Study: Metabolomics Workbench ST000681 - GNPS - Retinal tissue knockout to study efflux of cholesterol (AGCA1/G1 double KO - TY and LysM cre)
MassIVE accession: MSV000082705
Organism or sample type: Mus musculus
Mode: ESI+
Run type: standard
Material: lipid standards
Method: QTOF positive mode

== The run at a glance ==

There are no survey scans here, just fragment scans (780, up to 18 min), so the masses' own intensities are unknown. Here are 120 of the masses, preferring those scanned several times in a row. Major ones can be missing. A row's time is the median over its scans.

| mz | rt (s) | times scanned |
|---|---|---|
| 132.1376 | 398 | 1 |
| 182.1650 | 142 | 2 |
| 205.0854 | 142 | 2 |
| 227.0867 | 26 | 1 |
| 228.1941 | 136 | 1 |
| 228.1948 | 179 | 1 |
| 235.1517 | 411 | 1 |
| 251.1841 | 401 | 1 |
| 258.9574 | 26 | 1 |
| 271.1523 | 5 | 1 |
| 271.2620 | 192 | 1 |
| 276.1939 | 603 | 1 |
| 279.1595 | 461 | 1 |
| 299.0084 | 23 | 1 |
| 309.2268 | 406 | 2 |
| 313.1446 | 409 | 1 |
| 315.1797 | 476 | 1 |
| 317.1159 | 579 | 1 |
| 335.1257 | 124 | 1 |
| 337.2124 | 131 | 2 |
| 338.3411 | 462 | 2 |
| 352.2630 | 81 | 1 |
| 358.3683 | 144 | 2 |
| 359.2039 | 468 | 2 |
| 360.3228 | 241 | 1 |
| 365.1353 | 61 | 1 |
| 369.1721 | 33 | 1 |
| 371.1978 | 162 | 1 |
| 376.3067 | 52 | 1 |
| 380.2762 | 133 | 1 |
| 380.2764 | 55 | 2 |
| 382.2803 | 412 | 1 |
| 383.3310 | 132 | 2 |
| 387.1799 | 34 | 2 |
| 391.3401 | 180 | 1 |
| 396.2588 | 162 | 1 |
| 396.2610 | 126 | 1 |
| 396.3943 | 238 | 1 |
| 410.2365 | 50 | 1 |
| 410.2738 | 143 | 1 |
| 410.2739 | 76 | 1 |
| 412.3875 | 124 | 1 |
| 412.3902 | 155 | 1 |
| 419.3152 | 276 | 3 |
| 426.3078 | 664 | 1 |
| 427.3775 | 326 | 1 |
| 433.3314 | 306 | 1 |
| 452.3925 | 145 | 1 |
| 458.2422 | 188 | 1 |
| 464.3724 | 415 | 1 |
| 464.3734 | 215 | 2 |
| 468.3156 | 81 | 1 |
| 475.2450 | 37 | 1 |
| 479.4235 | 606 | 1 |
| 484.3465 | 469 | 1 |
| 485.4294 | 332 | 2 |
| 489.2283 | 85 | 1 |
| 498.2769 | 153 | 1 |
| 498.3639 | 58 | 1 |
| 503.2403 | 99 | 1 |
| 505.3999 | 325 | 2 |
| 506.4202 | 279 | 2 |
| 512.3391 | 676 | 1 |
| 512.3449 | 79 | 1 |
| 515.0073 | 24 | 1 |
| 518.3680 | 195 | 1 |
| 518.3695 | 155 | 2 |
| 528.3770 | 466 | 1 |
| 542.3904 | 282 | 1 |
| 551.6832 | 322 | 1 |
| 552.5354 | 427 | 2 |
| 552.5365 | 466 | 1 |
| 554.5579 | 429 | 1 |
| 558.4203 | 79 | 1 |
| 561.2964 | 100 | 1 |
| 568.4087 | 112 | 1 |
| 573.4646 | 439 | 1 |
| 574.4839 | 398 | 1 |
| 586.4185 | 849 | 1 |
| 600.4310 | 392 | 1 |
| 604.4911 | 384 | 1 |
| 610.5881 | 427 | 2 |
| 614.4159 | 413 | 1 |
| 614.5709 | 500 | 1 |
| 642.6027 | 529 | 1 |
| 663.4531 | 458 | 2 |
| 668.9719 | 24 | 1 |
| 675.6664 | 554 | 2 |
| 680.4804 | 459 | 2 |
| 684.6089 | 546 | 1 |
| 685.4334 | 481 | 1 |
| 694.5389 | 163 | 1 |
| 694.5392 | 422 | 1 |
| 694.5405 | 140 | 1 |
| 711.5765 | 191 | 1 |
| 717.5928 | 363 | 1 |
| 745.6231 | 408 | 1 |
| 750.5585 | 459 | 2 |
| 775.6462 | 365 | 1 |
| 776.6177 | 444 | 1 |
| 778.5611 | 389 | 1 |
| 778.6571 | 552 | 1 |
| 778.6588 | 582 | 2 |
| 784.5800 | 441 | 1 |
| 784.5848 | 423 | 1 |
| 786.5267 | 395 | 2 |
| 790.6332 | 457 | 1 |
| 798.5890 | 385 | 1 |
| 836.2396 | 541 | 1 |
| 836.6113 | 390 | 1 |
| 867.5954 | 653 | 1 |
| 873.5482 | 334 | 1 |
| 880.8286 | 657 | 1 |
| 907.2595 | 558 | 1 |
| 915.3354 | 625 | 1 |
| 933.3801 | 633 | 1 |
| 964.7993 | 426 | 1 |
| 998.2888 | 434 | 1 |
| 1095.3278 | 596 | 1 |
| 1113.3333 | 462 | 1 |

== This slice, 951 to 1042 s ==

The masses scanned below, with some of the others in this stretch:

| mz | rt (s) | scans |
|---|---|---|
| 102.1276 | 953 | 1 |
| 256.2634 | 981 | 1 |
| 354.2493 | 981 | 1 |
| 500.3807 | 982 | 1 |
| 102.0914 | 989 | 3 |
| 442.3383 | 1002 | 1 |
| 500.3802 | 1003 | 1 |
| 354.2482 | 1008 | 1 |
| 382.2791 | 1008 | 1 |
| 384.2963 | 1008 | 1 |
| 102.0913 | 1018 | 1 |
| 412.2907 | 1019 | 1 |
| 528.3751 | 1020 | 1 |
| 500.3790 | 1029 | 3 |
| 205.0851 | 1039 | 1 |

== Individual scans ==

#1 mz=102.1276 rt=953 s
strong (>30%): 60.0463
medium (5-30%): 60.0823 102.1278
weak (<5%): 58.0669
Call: Tentative composition C6H16N+. Some main peaks are unassigned, so the spectrum may be mixed.

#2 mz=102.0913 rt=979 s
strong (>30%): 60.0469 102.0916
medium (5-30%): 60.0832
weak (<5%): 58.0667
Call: Tentative composition C5H12NO+. Some main peaks are unassigned, so the spectrum may be mixed.

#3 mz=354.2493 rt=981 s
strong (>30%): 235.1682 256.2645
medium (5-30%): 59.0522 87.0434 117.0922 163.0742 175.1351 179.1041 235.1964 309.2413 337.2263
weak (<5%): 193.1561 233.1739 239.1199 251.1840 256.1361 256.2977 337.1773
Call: Ion formula C16H36NO7+; adduct and structure open. A better scan would help confirm this. Some main peaks are unassigned, so the spectrum may be mixed.

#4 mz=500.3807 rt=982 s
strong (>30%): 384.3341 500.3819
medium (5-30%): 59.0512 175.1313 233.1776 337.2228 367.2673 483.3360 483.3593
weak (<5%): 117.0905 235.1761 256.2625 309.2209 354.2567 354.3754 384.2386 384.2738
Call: Ion formula C24H54NO9+; adduct and structure open. A better scan would help confirm this.

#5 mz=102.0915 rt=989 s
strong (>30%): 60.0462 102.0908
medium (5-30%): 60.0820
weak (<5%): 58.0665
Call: Tentative composition C5H12NO+. Some main peaks are unassigned, so the spectrum may be mixed.

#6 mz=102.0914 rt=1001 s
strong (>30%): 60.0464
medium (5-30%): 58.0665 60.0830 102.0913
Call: Tentative composition C5H12NO+. Some main peaks are unassigned, so the spectrum may be mixed.

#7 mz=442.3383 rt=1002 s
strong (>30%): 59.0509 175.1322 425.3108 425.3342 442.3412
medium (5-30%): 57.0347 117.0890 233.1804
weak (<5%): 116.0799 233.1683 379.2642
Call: Mass differences fit NH3 to 425.3108. Fragments with one fitting formula: 57.0347 C3H5O+. Formula: undetermined. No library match.

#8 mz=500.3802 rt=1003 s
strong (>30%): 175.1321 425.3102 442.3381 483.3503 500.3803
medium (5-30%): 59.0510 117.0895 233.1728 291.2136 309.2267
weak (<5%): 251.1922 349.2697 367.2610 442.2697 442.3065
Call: [M+NH4]+ of C24H50O9; a weak lead is PPG (8), CC(O)COC(C)COC(C)COC(C)COC(C)COC(C)COC(C)COC(C)CO or something close to it. A better scan would help confirm this. (p = 0.54).
Assigned peaks: 117.0895 C6H13O2+; 175.1321 C9H19O3+; 233.1728 C12H25O4+; 309.2267 C15H33O6+; 425.3102 C21H45O8+ (C3H9NO lost); 483.3503 C24H51O9+ (NH3 lost); 500.3803 C24H54NO9+ (precursor)
Chance of each structure for C24H50O9 [M+NH4]+: PPG (8), CC(O)COC(C)COC(C)COC(C)COC(C)COC(C)COC(C)COC(C)CO (0.14); CC(O)COC(C)COC(C)COC(C)COCC(C)OCC(C)OCC(C)OCC(C)O (0.05); OCCCOCCCOCCCOCCCOCCCOCCCOCCCOCCCO (0.04); not listed (0.77)

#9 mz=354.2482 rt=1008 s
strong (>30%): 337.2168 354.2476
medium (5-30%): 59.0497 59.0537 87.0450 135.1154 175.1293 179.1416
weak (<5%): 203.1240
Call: Tentative composition C16H36NO7+. This spectrum alone may not be enough to confirm it.

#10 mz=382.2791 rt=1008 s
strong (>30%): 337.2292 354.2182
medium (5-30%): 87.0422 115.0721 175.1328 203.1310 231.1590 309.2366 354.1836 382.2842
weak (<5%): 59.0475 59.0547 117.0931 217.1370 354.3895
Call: Tentative composition C18H40NO7+. This spectrum alone may not be enough to confirm it. Some main peaks are unassigned, so the spectrum may be mixed.

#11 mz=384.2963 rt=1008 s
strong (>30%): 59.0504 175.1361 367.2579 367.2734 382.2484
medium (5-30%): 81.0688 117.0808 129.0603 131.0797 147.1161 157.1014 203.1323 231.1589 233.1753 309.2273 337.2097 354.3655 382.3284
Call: Fragments with one fitting formula: 157.1014 C12H13+, 59.0504 C3H7O+. Formula: undetermined. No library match.

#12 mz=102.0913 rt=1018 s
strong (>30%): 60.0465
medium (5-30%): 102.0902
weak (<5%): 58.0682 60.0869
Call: Tentative composition C5H12NO+. Some main peaks are unassigned, so the spectrum may be mixed.

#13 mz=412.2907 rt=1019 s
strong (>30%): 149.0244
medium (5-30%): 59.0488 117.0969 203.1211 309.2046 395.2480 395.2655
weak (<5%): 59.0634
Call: Mass differences fit NH3 to 395.2655. Fragments with one fitting formula: 59.0488 C3H7O+. Formula: undetermined. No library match.

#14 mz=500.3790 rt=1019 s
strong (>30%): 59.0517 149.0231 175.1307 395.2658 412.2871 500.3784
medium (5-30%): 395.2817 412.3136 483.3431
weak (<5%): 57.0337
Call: Ion formula C24H54NO9+; adduct and structure open. A better scan would help confirm this.

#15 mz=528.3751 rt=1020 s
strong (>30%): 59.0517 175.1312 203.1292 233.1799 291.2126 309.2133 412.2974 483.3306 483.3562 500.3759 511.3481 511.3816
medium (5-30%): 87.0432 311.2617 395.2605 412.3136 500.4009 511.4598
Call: Tentative composition C25H54NO10+. This spectrum alone may not be enough to confirm it.

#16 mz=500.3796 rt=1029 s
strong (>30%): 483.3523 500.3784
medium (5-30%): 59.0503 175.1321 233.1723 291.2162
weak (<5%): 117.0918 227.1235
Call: [M+NH4]+ of C24H50O9; a weak lead is PPG (8), CC(O)COC(C)COC(C)COC(C)COC(C)COC(C)COC(C)COC(C)CO or something close to it. (p = 0.68).
Assigned peaks: 59.0503 C3H7O+; 175.1321 C9H19O3+; 233.1723 C12H25O4+; 483.3523 C24H51O9+ (NH3 lost); 500.3784 C24H54NO9+ (precursor)
Chance of each structure for C24H50O9 [M+NH4]+: PPG (8), CC(O)COC(C)COC(C)COC(C)COC(C)COC(C)COC(C)COC(C)CO (0.10); CC(O)COC(C)COC(C)COC(C)COCC(C)OCC(C)OCC(C)OCC(C)O (0.07); OCCCOCCCOCCCOCCCOCCCOCCCOCCCOCCCO (0.06); not listed (0.77)

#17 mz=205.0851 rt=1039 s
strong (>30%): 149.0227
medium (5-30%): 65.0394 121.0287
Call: [M+H-H2O]+ of C12H14O4; probably Monobutyl phthalate, CCCCOC(=O)c1ccccc1C(=O)O or a near isomer. (p = 0.86). Likely class: Benzene and substituted derivatives.
Assigned peaks: 65.0394 C5H5+; 121.0287 C7H5O2+ (C5H8O lost); 149.0227 C8H5O3+ (C4H8 lost)
Chance of each structure for C12H14O4 [M+H-H2O]+: Monobutyl phthalate, CCCCOC(=O)c1ccccc1C(=O)O (0.41); not listed (0.59)

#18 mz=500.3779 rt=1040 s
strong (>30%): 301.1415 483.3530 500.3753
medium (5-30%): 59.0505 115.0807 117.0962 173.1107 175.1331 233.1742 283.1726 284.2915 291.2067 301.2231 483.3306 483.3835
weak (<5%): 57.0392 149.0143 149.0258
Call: Ion formula C24H54NO9+; adduct and structure open. A better scan would help confirm this.

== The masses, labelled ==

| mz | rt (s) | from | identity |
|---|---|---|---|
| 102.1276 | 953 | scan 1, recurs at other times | tentatively C6H16N+ (the spectrum may be mixed) (perhaps background, or a peak's tail) |
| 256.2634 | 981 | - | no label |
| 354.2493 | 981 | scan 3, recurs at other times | probably C16H36NO7+ (the spectrum may be mixed) (perhaps background, or a peak's tail) |
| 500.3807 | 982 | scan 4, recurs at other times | probably C24H54NO9+ (perhaps background, or a peak's tail) |
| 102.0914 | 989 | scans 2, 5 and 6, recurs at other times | tentatively C5H12NO+ (the spectrum may be mixed) (perhaps background, or a peak's tail) |
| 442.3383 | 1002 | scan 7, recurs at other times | no label (perhaps background, or a peak's tail) |
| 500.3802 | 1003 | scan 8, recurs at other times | tentatively PPG (8) or an isomer, C24H50O9 [M+NH4]+, usually a lab contaminant (perhaps background, or a peak's tail) |
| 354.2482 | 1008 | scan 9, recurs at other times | tentatively C16H36NO7+ (perhaps background, or a peak's tail) |
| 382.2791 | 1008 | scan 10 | tentatively C18H40NO7+ (the spectrum may be mixed) |
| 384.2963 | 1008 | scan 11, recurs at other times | no label (perhaps background, or a peak's tail) |
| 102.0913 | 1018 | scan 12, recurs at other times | tentatively C5H12NO+ (the spectrum may be mixed) (perhaps background, or a peak's tail) |
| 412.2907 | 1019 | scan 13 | no label |
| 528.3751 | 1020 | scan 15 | tentatively C25H54NO10+ |
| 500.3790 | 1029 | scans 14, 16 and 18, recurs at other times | tentatively PPG (8) or an isomer, C24H50O9 [M+NH4]+, usually a lab contaminant (perhaps background, or a peak's tail) |
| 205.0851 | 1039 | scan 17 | likely Monobutyl phthalate or an isomer, C12H14O4 [M+H-H2O]+, usually a lab contaminant |